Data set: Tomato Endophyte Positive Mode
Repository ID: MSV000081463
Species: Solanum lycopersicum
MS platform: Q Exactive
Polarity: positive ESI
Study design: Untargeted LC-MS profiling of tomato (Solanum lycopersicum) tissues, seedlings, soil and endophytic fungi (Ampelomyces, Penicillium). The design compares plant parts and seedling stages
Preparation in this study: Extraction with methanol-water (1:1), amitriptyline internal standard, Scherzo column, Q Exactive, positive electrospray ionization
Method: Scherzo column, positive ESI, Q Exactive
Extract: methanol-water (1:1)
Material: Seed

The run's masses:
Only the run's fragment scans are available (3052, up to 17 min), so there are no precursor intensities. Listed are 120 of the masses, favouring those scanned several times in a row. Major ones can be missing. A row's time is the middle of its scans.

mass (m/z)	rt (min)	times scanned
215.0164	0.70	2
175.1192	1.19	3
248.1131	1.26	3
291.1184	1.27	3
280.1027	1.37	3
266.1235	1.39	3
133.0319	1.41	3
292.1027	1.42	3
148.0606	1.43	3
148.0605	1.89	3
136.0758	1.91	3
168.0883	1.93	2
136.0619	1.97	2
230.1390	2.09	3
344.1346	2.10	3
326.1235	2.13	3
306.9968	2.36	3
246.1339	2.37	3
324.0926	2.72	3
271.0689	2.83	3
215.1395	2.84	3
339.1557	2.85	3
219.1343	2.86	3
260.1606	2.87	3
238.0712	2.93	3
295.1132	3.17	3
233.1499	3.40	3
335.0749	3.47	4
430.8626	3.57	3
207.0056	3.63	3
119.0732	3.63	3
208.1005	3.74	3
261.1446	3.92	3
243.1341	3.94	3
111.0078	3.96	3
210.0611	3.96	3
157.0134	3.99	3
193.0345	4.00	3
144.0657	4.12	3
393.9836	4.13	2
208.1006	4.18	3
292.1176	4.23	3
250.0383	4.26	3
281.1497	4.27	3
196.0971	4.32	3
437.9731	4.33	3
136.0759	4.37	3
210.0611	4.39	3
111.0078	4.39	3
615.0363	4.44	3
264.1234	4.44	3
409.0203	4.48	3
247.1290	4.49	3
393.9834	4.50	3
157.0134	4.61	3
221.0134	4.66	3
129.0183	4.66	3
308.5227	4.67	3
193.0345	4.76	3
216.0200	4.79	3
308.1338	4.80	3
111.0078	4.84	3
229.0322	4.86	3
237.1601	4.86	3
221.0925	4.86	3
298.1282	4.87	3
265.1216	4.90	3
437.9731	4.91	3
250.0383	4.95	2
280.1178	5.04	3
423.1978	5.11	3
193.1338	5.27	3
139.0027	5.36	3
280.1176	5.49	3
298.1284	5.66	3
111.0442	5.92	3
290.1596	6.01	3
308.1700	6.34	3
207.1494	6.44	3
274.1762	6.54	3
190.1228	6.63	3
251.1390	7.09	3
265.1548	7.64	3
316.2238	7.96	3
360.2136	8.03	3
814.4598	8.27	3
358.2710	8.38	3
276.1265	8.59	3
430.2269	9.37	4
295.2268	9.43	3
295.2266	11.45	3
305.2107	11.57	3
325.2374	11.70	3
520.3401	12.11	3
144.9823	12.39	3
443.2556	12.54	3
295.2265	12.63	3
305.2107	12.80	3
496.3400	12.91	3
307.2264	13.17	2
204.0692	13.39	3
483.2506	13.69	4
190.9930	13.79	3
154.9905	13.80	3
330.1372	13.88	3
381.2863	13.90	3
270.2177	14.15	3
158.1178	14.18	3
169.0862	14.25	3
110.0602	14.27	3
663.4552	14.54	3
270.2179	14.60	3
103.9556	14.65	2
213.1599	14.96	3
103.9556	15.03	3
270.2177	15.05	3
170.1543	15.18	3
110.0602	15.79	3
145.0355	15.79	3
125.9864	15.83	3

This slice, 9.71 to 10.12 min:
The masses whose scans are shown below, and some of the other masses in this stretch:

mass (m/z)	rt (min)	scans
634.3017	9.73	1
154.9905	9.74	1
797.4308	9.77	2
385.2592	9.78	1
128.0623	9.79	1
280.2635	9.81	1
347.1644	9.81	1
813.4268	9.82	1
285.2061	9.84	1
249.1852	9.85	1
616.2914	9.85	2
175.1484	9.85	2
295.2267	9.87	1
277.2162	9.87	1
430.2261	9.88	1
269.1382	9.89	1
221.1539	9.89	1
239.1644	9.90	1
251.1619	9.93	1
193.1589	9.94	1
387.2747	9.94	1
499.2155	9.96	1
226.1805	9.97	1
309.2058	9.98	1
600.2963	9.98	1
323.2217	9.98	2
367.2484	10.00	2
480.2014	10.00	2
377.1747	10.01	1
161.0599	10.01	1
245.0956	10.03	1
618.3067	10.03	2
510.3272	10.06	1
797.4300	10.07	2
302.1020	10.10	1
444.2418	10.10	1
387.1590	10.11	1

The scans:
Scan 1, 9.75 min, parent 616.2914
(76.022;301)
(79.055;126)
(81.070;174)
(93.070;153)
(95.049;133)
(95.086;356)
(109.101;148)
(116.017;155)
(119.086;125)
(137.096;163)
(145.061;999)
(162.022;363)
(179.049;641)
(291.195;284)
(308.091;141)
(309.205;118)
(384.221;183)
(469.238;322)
Tentative composition C28H46N3O10S+. A better scan would help confirm this. Estimated probability 0.72.
Peak assignments: 469.238: C23H37N2O6S+ (C5H9NO4 lost) | 384.221: C20H34NO4S+ | 309.205: C16H27N3O3+• | 291.195: C18H27O3+ | 162.022: C5H8NO3S+ | 145.061: C5H9N2O3+ | 137.096: C9H13O+ | 119.086: C9H11+ | 116.017: C4H6NOS+ | 109.101: C8H13+ | 95.086: C7H11+ | 95.049: C6H7O+ | 93.070: C7H9+ | 81.070: C6H9+ | 79.055: C6H7+ | 76.022: C2H6NS+

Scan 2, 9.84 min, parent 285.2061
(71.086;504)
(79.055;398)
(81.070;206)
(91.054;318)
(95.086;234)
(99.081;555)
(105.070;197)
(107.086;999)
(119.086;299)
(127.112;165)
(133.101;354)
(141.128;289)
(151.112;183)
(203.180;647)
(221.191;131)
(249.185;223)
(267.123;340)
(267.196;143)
Likely formula C16H28O4 ([M+H]+, ion C16H29O4+). Estimated probability 0.81.
Peak assignments: 267.196: C16H27O3+ (H2O lost) | 249.185: C16H25O2+ (2 H2O lost) | 221.191: C15H25O+ (CH2O2 + H2O lost) | 203.180: C15H23+ | 151.112: C10H15O+ (C6H14O3 lost) | 141.128: C9H17O+ (C7H12O3 lost) | 133.101: C10H13+ | 127.112: C8H15O+ (C8H14O3 lost) | 119.086: C9H11+ | 107.086: C8H11+ (C8H18O4 lost) | 105.070: C8H9+ | 99.081: C6H11O+ (C10H18O3 lost) | 95.086: C7H11+ (C9H18O4 lost) | 91.054: C7H7+ | 81.070: C6H9+ | 79.055: C6H7+ | 71.086: C5H11+

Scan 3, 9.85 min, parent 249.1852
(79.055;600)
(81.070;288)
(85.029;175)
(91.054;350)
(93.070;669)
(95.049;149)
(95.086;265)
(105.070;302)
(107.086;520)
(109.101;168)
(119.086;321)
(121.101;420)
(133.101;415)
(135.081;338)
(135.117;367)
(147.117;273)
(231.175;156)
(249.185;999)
Elutes with scan 2, and together they fit one molecule, C16H28O4, as [M+H]+ there and [M+H-2H2O]+ here. That would make the ion C16H25O2+.
Peak assignments: 249.185: C16H25O2+ precursor | 231.175: C16H23O+ (H2O lost) | 147.117: C11H15+ (C5H10O2 lost) | 135.117: C10H15+ (C6H10O2 lost) | 135.081: C9H11O+ (C7H14O lost) | 133.101: C10H13+ (C6H12O2 lost) | 121.101: C9H13+ (C7H12O2 lost) | 119.086: C9H11+ (C7H14O2 lost) | 109.101: C8H13+ (C8H12O2 lost) | 107.086: C8H11+ (C8H14O2 lost) | 105.070: C8H9+ (C8H16O2 lost) | 95.086: C7H11+ (C9H14O2 lost) | 95.049: C6H7O+ (C10H18O lost) | 93.070: C7H9+ (C9H16O2 lost) | 91.054: C7H7+ (C9H18O2 lost) | 85.029: C4H5O2+ (C12H20 lost) | 81.070: C6H9+ (C10H16O2 lost) | 79.055: C6H7+ (C10H18O2 lost)

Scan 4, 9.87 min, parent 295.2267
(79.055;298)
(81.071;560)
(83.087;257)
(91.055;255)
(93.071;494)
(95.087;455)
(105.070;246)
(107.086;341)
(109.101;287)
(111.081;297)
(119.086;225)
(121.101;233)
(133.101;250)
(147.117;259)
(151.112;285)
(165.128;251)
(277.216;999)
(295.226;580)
Composition C18H31O3+; not identified further. Estimated probability 1.00.
Peak assignments: 295.226: C18H31O3+ precursor | 277.216: C18H29O2+ (H2O lost) | 165.128: C11H17O+ (C7H14O2 lost) | 151.112: C10H15O+ (C8H16O2 lost) | 147.117: C11H15+ (C7H16O3 lost) | 133.101: C10H13+ (C8H18O3 lost) | 121.101: C9H13+ (C9H18O3 lost) | 119.086: C9H11+ (C9H20O3 lost) | 111.081: C7H11O+ (C11H20O2 lost) | 109.101: C8H13+ (C10H18O3 lost) | 107.086: C8H11+ (C10H20O3 lost) | 105.070: C8H9+ (C10H22O3 lost)

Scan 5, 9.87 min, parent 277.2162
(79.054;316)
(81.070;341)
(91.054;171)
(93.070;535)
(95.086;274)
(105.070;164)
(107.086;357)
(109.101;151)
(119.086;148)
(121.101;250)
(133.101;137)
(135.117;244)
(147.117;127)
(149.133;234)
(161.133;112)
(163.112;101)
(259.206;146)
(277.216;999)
Composition C18H29O2+; not identified further. Estimated probability 1.00.
Peak assignments: 277.216: C18H29O2+ precursor | 259.206: C18H27O+ (H2O lost) | 163.112: C11H15O+ (C7H14O lost) | 161.133: C12H17+ (C6H12O2 lost) | 149.133: C11H17+ (C7H12O2 lost) | 147.117: C11H15+ (C7H14O2 lost) | 135.117: C10H15+ (C8H14O2 lost) | 133.101: C10H13+ (C8H16O2 lost) | 121.101: C9H13+ (C9H16O2 lost) | 119.086: C9H11+ (C9H18O2 lost) | 109.101: C8H13+ (C10H16O2 lost) | 107.086: C8H11+ (C10H18O2 lost) | 105.070: C8H9+ (C10H20O2 lost) | 95.086: C7H11+ (C11H18O2 lost) | 93.070: C7H9+ (C11H20O2 lost) | 91.054: C7H7+ (C11H22O2 lost) | 81.070: C6H9+ (C12H20O2 lost) | 79.054: C6H7+ (C12H22O2 lost)

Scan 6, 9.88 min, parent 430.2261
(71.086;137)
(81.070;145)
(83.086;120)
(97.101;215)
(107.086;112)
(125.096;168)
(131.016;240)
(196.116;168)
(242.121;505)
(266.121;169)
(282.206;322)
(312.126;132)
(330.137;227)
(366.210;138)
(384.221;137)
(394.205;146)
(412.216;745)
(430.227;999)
Likely formula C21H35NO6S ([M+H]+, ion C21H36NO6S+). Estimated probability 0.76.
Peak assignments: 430.227: C21H36NO6S+ precursor | 412.216: C21H34NO5S+ (H2O lost) | 394.205: C21H32NO4S+ (2 H2O lost) | 384.221: C20H34NO4S+ (CH2O2 lost) | 366.210: C20H32NO3S+ (CH2O2 + H2O lost) | 330.137: C15H24NO5S+ (C6H12O lost) | 312.126: C15H22NO4S+ (C6H14O2 lost) | 282.206: C16H28NO3+ (C5H8O3S lost) | 266.121: C14H20NO2S+ (C7H16O4 lost) | 242.121: C12H20NO2S+ (C9H16O4 lost) | 196.116: C11H18NS+ | 131.016: C5H7O2S+ | 125.096: C8H13O+ | 107.086: C8H11+ | 97.101: C7H13+ | 83.086: C6H11+ | 81.070: C6H9+ | 71.086: C5H11+

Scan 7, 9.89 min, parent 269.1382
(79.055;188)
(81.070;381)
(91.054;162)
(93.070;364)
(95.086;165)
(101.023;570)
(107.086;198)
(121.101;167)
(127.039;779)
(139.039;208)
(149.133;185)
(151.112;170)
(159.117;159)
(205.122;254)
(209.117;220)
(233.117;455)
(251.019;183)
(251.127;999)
Composition C14H21O5+; not identified further. Estimated probability 0.99.
Peak assignments: 251.127: C14H19O4+ (H2O lost) | 233.117: C14H17O3+ (2 H2O lost) | 209.117: C12H17O3+ (C2H4O2 lost) | 205.122: C13H17O2+ (CH2O2 + H2O lost) | 159.117: C12H15+ (C2H6O5 lost) | 151.112: C10H15O+ (C4H6O4 lost) | 149.133: C11H17+ (C3H4O5 lost) | 139.039: C7H7O3+ (C7H14O2 lost) | 127.039: C6H7O3+ (C8H14O2 lost) | 121.101: C9H13+ (C5H8O5 lost) | 107.086: C8H11+ (C6H10O5 lost) | 101.023: C4H5O3+ (C10H16O2 lost) | 95.086: C7H11+ (C7H10O5 lost) | 93.070: C7H9+ (C7H12O5 lost) | 91.054: C7H7+ (C7H14O5 lost) | 81.070: C6H9+ (C8H12O5 lost) | 79.055: C6H7+ (C8H14O5 lost)

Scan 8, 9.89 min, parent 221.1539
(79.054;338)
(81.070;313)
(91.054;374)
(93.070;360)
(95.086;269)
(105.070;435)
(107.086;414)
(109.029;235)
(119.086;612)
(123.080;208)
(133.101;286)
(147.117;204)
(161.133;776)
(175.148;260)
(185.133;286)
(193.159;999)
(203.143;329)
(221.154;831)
Composition C14H21O2+; not identified further. Estimated probability 1.00.
Peak assignments: 221.154: C14H21O2+ precursor | 203.143: C14H19O+ (H2O lost) | 193.159: C13H21O+ (CO lost) | 185.133: C14H17+ (2 H2O lost) | 175.148: C13H19+ (CH2O2 lost) | 161.133: C12H17+ (C2H4O2 lost) | 147.117: C11H15+ (C3H6O2 lost) | 133.101: C10H13+ (C4H8O2 lost) | 123.080: C8H11O+ (C6H10O lost) | 119.086: C9H11+ (C5H10O2 lost) | 109.029: C6H5O2+ (C8H16 lost) | 107.086: C8H11+ (C6H10O2 lost) | 105.070: C8H9+ (C6H12O2 lost) | 95.086: C7H11+ (C7H10O2 lost) | 93.070: C7H9+ (C7H12O2 lost) | 91.054: C7H7+ (C7H14O2 lost) | 81.070: C6H9+ (C8H12O2 lost) | 79.054: C6H7+ (C8H14O2 lost)

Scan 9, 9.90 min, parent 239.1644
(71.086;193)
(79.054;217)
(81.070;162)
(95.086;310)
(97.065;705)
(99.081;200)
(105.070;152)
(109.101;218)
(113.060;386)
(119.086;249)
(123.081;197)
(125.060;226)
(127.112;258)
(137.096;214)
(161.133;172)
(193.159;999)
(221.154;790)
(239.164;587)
Composition C14H23O3+; not identified further. Estimated probability 1.00.
Peak assignments: 239.164: C14H23O3+ precursor | 221.154: C14H21O2+ (H2O lost) | 193.159: C13H21O+ (CH2O2 lost) | 161.133: C12H17+ (C2H6O3 lost) | 137.096: C9H13O+ (C5H10O2 lost) | 127.112: C8H15O+ (C6H8O2 lost) | 125.060: C7H9O2+ (C7H14O lost) | 123.081: C8H11O+ (C6H12O2 lost) | 119.086: C9H11+ (C5H12O3 lost) | 113.060: C6H9O2+ (C8H14O lost) | 109.101: C8H13+ (C6H10O3 lost) | 105.070: C8H9+ (C6H14O3 lost) | 99.081: C6H11O+ (C8H12O2 lost) | 97.065: C6H9O+ (C8H14O2 lost) | 95.086: C7H11+ (C7H12O3 lost) | 81.070: C6H9+ (C8H14O3 lost) | 79.054: C6H7+ (C8H16O3 lost) | 71.086: C5H11+ (C9H12O3 lost)

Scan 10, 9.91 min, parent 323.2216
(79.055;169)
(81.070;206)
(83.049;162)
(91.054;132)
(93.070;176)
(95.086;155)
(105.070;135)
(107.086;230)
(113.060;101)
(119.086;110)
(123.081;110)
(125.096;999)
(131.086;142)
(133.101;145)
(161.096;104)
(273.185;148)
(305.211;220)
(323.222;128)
Composition C19H31O4+; not identified further. Estimated probability 1.00.
Peak assignments: 323.222: C19H31O4+ precursor | 305.211: C19H29O3+ (H2O lost) | 273.185: C18H25O2+ | 161.096: C11H13O+ (C8H18O3 lost) | 133.101: C10H13+ (C9H18O4 lost) | 131.086: C10H11+ (C9H20O4 lost) | 125.096: C8H13O+ (C11H18O3 lost) | 123.081: C8H11O+ | 119.086: C9H11+ | 113.060: C6H9O2+ | 107.086: C8H11+ | 105.070: C8H9+ | 95.086: C7H11+ | 93.070: C7H9+ | 91.054: C7H7+ | 83.049: C5H7O+ | 81.070: C6H9+ | 79.055: C6H7+

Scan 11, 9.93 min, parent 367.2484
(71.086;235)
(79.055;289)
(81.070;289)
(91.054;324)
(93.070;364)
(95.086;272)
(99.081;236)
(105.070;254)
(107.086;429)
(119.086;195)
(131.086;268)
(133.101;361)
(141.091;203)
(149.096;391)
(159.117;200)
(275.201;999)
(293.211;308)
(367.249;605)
A weak lead: MG 18:4;O, C21H34O5, [M+H]+. Estimated probability 0.68.
Peak assignments: 367.249: C21H35O5+ precursor | 293.211: C18H29O3+ (C3H6O2 lost) | 275.201: C18H27O2+ (C3H8O3 lost) | 159.117: C12H15+ | 149.096: C10H13O+ | 141.091: C8H13O2+ | 133.101: C10H13+ | 131.086: C10H11+ | 119.086: C9H11+ | 107.086: C8H11+ | 105.070: C8H9+ | 99.081: C6H11O+ | 95.086: C7H11+ | 93.070: C7H9+ | 91.054: C7H7+ | 81.070: C6H9+ | 79.055: C6H7+ | 71.086: C5H11+

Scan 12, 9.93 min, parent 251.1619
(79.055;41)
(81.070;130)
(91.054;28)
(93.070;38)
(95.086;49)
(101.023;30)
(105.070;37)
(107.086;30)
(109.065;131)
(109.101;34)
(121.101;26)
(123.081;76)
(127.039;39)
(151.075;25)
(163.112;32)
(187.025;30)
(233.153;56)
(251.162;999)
Tentative composition C13H24NaO3+. Possibly formed in the source. Estimated probability 0.56.
Peak assignments: 251.162: C13H24NaO3+ precursor | 163.112: C11H15O+ | 123.081: C8H11O+ | 121.101: C9H13+ | 109.101: C8H13+ (C5H11NaO3 lost) | 109.065: C7H9O+ | 107.086: C8H11+ | 105.070: C8H9+ | 101.023: C4H5O3+ (C9H19Na lost) | 95.086: C7H11+ (C6H13NaO3 lost) | 93.070: C7H9+ | 91.054: C7H7+ | 81.070: C6H9+ (C7H15NaO3 lost) | 79.055: C6H7+

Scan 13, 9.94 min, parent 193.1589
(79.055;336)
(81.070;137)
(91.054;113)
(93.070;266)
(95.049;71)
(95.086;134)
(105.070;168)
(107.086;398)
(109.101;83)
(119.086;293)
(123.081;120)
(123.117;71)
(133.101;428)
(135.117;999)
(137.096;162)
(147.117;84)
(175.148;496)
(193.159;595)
Composition C13H21O+; not identified further. Estimated probability 1.00.
Peak assignments: 193.159: C13H21O+ precursor | 175.148: C13H19+ (H2O lost) | 147.117: C11H15+ (C2H6O lost) | 137.096: C9H13O+ (C4H8 lost) | 135.117: C10H15+ (C3H6O lost) | 133.101: C10H13+ (C3H8O lost) | 123.117: C9H15+ (C4H6O lost) | 123.081: C8H11O+ (C5H10 lost) | 119.086: C9H11+ (C4H10O lost) | 109.101: C8H13+ (C5H8O lost) | 107.086: C8H11+ (C5H10O lost) | 105.070: C8H9+ (C5H12O lost) | 95.086: C7H11+ (C6H10O lost) | 95.049: C6H7O+ (C7H14 lost) | 93.070: C7H9+ (C6H12O lost) | 91.054: C7H7+ (C6H14O lost) | 81.070: C6H9+ (C7H12O lost) | 79.055: C6H7+ (C7H14O lost)

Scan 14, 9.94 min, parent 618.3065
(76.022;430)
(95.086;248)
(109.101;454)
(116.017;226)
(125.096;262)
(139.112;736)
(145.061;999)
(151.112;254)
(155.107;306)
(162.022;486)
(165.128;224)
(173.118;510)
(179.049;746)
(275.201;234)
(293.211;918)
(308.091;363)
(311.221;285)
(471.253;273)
Tentative composition C28H48N3O10S+. Estimated probability 0.76.
Peak assignments: 471.253: C23H39N2O6S+ (C5H9NO4 lost) | 311.221: C18H31O4+ | 308.091: C10H18N3O6S+ | 293.211: C18H29O3+ | 275.201: C18H27O2+ | 173.118: C9H17O3+ | 165.128: C11H17O+ | 162.022: C5H8NO3S+ | 155.107: C9H15O2+ | 151.112: C10H15O+ | 145.061: C5H9N2O3+ | 139.112: C9H15O+ | 125.096: C8H13O+ | 116.017: C4H6NOS+ | 109.101: C8H13+ | 95.086: C7H11+ | 76.022: C2H6NS+

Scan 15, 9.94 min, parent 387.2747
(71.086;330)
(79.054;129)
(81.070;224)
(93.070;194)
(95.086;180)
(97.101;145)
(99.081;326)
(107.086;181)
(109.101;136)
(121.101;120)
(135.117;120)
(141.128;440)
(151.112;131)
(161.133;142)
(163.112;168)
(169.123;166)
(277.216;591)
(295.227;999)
Likely formula C21H38O6 ([M+H]+, ion C21H39O6+). Estimated probability 0.93.
Peak assignments: 295.227: C18H31O3+ (C3H8O3 lost) | 277.216: C18H29O2+ | 169.123: C10H17O2+ | 163.112: C11H15O+ | 161.133: C12H17+ | 151.112: C10H15O+ | 141.128: C9H17O+ | 135.117: C10H15+ | 121.101: C9H13+ | 109.101: C8H13+ | 107.086: C8H11+ | 99.081: C6H11O+ | 97.101: C7H13+ | 95.086: C7H11+ | 93.070: C7H9+ | 81.070: C6H9+ | 79.054: C6H7+ | 71.086: C5H11+

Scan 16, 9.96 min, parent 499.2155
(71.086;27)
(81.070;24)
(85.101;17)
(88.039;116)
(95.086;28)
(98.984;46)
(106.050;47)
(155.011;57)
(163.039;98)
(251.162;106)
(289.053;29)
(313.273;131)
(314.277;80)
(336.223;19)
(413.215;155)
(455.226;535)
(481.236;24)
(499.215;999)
Tentative composition C22H36NaO11+. Estimated probability 0.82.
Peak assignments: 499.215: C22H36NaO11+ precursor | 455.226: C21H36NaO9+ (CO2 lost) | 413.215: C19H34NaO8+ (C3H2O3 lost) | 289.053: C9H14NaO9+ | 251.162: C13H24NaO3+ | 163.039: C9H7O3+ | 95.086: C7H11+ | 81.070: C6H9+ | 71.086: C5H11+

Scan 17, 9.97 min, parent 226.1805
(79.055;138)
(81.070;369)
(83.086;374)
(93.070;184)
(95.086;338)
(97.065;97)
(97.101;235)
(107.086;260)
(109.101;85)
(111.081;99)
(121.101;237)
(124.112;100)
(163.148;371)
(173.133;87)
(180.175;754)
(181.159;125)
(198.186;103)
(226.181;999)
Level 3: related to the [M+H-H2O]+ ion of Brassylic acid, O=C(O)CCCCCCCCCCCC(=O)O, with +HN -O (-0.9840 Da). Ion formula C13H24NO2+. Likely change: O replaced by NH (such as acid to amide). The scaffold is a hypothesis.
Peak assignments: 226.181: C13H24NO2+ precursor | 181.159: C12H21O+ (CH3NO lost) | 180.175: C12H22N+ (CH2O2 lost) | 173.133: C13H17+ (2 H2O + NH3 lost) | 163.148: C12H19+ (CH5NO2 lost) | 124.112: C8H14N+ (C5H10O2 lost) | 121.101: C9H13+ (C4H11NO2 lost) | 111.081: C7H11O+ (C6H13NO lost) | 109.101: C8H13+ (C5H11NO2 lost) | 107.086: C8H11+ (C5H13NO2 lost) | 97.101: C7H13+ (C6H11NO2 lost) | 97.065: C6H9O+ (C7H15NO lost) | 95.086: C7H11+ (C6H13NO2 lost) | 93.070: C7H9+ (C6H15NO2 lost) | 83.086: C6H11+ (C7H13NO2 lost) | 81.070: C6H9+ (C7H15NO2 lost) | 79.055: C6H7+ (C7H17NO2 lost)

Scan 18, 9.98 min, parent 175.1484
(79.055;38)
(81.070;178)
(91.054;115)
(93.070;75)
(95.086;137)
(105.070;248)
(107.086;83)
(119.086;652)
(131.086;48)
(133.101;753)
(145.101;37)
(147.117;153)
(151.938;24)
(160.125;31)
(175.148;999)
Composition C13H19+; not identified further. Estimated probability 1.00.
Possible structures for C13H20O [M+H-H2O]+ (probability): 2,5,5-trimethyl-1,3,6,7-tetrahydronaphthalen-2-ol, CC1(O)CC=C2C(=CCCC2(C)C)C1 12% | CC1=CC2=CC(O)CC(C)(C)C2CC1 (in silico) 3% | not listed 85%
Peak assignments: 175.148: C13H19+ precursor | 147.117: C11H15+ (C2H4 lost) | 145.101: C11H13+ (C2H6 lost) | 133.101: C10H13+ (C3H6 lost) | 131.086: C10H11+ (C3H8 lost) | 119.086: C9H11+ (C4H8 lost) | 107.086: C8H11+ (C5H8 lost) | 105.070: C8H9+ (C5H10 lost) | 95.086: C7H11+ (C6H8 lost) | 93.070: C7H9+ (C6H10 lost) | 91.054: C7H7+ (C6H12 lost) | 81.070: C6H9+ (C7H10 lost) | 79.055: C6H7+ (C7H12 lost)

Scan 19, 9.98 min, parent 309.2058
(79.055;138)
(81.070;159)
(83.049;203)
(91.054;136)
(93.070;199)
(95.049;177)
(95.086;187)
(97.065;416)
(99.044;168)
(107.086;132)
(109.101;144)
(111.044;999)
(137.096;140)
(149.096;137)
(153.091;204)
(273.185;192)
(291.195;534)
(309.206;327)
Composition C18H29O4+; not identified further. Estimated probability 0.99.
Peak assignments: 309.206: C18H29O4+ precursor | 291.195: C18H27O3+ (H2O lost) | 273.185: C18H25O2+ (2 H2O lost) | 153.091: C9H13O2+ (C9H16O2 lost) | 149.096: C10H13O+ (C8H16O3 lost) | 137.096: C9H13O+ (C9H16O3 lost) | 111.044: C6H7O2+ (C12H22O2 lost) | 109.101: C8H13+ | 107.086: C8H11+ | 99.044: C5H7O2+ | 97.065: C6H9O+ | 95.086: C7H11+ | 95.049: C6H7O+ | 93.070: C7H9+ | 91.054: C7H7+ | 83.049: C5H7O+ | 81.070: C6H9+ | 79.055: C6H7+

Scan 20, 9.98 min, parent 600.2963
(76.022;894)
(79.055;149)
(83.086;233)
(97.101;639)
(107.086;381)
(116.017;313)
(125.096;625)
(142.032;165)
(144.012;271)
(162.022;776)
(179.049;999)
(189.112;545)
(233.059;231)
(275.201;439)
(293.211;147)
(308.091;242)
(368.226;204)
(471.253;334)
Tentative composition C28H46N3O9S+. Estimated probability 0.69. Class: Carboxylic acids and derivatives.
Possible structures for C28H45N3O9S [M+H]+ (probability): CCC=CCC=CC(CC(=O)CCCCCCCC(=O)O)SCC(NC(=O)CCC(N)C(=O)O)C(=O)NCC(=O)O (in silico) 13% | not listed 87%
Peak assignments: 471.253: C23H39N2O6S+ (C5H7NO3 lost) | 368.226: C20H34NO3S+ | 293.211: C18H29O3+ | 275.201: C18H27O2+ | 189.112: C9H17O4+ | 162.022: C5H8NO3S+ | 144.012: C5H6NO2S+ | 142.032: C6H8NOS+ | 125.096: C8H13O+ | 116.017: C4H6NOS+ | 107.086: C8H11+ | 97.101: C7H13+ | 83.086: C6H11+ | 79.055: C6H7+ | 76.022: C2H6NS+

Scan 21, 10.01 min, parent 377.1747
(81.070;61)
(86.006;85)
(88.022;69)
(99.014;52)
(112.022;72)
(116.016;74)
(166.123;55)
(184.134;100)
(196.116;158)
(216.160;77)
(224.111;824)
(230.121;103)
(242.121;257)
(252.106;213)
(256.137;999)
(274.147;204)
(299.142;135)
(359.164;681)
Likely formula C16H28N2O6S ([M+H]+, ion C16H29N2O6S+). Estimated probability 0.91.
Possible structures for C16H28N2O6S [M+H]+ (probability): COC(=O)CCCCCCCC(O)C1NC(C(=O)NCC(=O)O)CS1 (in silico) 11% | not listed 89%
Peak assignments: 359.164: C16H27N2O5S+ (H2O lost) | 299.142: C14H23N2O3S+ (C2H6O3 lost) | 274.147: C13H24NO3S+ (C3H5NO3 lost) | 256.137: C13H22NO2S+ (C3H7NO4 lost) | 252.106: C13H18NO2S+ | 242.121: C12H20NO2S+ (C4H9NO4 lost) | 230.121: C11H20NO2S+ (C5H9NO4 lost) | 224.111: C12H18NOS+ (C4H11NO5 lost) | 216.160: C11H22NO3+ (C5H7NO3S lost) | 196.116: C11H18NS+ (C5H11NO6 lost) | 184.134: C10H18NO2+ (C6H11NO4S lost) | 166.123: C10H16NO+ | 116.016: C4H6NOS+ | 112.022: C5H6NS+ | 88.022: C3H6NS+ | 86.006: C3H4NS+ | 81.070: C6H9+

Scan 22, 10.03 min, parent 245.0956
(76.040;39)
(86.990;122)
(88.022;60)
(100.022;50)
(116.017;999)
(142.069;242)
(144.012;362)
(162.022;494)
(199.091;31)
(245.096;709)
Likely formula C10H16N2O3S ([M+H]+, ion C10H17N2O3S+). Estimated probability 0.87. Class: Carboxylic acids and derivatives.
Peak assignments: 245.096: C10H17N2O3S+ precursor | 162.022: C5H8NO3S+ (C5H9N lost) | 144.012: C5H6NO2S+ (C5H11NO lost) | 142.069: C7H12NS+ (C3H5NO3 lost) | 116.017: C4H6NOS+ (C6H11NO2 lost) | 100.022: C4H6NS+ (C6H11NO3 lost) | 88.022: C3H6NS+ (C7H11NO3 lost) | 86.990: C3H3OS+ (C7H14N2O2 lost)

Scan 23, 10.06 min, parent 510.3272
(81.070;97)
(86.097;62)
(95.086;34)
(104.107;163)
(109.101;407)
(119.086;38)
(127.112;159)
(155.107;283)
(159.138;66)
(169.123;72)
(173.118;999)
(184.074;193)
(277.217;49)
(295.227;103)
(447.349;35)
Tentative composition C24H48NO10+. Estimated probability 0.69.
Peak assignments: 277.217: C18H29O2+ | 173.118: C9H17O3+ | 169.123: C10H17O2+ | 159.138: C9H19O2+ | 155.107: C9H15O2+ | 127.112: C8H15O+ | 109.101: C8H13+ | 81.070: C6H9+

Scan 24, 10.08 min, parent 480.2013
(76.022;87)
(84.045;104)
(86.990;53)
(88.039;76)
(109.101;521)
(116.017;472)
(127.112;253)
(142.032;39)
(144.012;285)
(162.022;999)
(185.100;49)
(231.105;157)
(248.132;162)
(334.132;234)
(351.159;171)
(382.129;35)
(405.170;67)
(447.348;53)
Likely formula C19H33N3O9S ([M+H]+, ion C19H34N3O9S+). Estimated probability 0.97. Class: Carboxylic acids and derivatives.
Possible structures for C19H33N3O9S [M+H]+ (probability): CCCCCCC(SCC(NC(=O)CCC(N)C(=O)O)C(=O)NCC(=O)O)C(O)C(=O)O (in silico) 11% | NC(CCC(=O)NC(CSC(CCCCCCO)CC(=O)O)C(=O)NCC(=O)O)C(=O)O (in silico) 4% | not listed 85%
Peak assignments: 405.170: C17H29N2O7S+ (C2H5NO2 lost) | 351.159: C14H27N2O6S+ (C5H7NO3 lost) | 334.132: C14H24NO6S+ (C5H10N2O3 lost) | 248.132: C11H22NO3S+ | 231.105: C11H19O3S+ | 185.100: C10H17OS+ | 162.022: C5H8NO3S+ | 144.012: C5H6NO2S+ | 127.112: C8H15O+ | 116.017: C4H6NOS+ | 109.101: C8H13+ | 88.039: C3H6NO2+ | 86.990: C3H3OS+ | 84.045: C4H6NO+ | 76.022: C2H6NS+

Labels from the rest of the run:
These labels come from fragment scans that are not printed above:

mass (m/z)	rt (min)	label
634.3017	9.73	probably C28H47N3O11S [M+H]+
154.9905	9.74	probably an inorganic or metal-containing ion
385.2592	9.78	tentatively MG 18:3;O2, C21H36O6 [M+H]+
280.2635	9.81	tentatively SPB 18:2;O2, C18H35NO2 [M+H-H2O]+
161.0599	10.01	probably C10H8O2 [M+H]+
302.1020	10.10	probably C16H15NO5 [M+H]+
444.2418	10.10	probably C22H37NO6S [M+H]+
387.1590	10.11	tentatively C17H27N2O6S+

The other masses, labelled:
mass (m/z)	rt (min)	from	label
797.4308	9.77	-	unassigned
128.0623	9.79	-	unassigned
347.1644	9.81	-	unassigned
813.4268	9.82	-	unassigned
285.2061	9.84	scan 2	probably C16H28O4 [M+H]+
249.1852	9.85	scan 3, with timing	probably [M+H-2H2O]+ of the molecule that gives 285.2061 (C16H28O4)
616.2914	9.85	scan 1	tentatively C28H46N3O10S+
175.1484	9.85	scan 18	C13H19+
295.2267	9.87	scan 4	C18H31O3+
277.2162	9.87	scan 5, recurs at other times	C18H29O2+ (perhaps background, or a peak's tail)
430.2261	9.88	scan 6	probably C21H35NO6S [M+H]+
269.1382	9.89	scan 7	C14H21O5+
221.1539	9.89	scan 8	C14H21O2+
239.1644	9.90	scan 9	C14H23O3+
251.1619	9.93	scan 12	tentatively C13H24NaO3+
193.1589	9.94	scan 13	C13H21O+
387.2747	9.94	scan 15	probably C21H38O6 [M+H]+
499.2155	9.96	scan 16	tentatively C22H36NaO11+
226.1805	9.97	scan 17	C13H24NO2+
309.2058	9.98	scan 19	C18H29O4+
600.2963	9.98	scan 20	tentatively C28H46N3O9S+
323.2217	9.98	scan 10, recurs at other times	C19H31O4+ (perhaps background, or a peak's tail)
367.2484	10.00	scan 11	tentatively MG 18:4;O, C21H34O5 [M+H]+
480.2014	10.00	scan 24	probably C19H33N3O9S [M+H]+
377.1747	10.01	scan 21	probably C16H28N2O6S [M+H]+
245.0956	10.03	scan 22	probably C10H16N2O3S [M+H]+
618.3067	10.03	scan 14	tentatively C28H48N3O10S+
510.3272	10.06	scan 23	tentatively C24H48NO10+
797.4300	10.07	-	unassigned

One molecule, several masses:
- At 9.84 min, 2 masses probably come from one molecule, C16H28O4: 285.2061 [M+H]+ and 249.1852 [M+H-2H2O]+.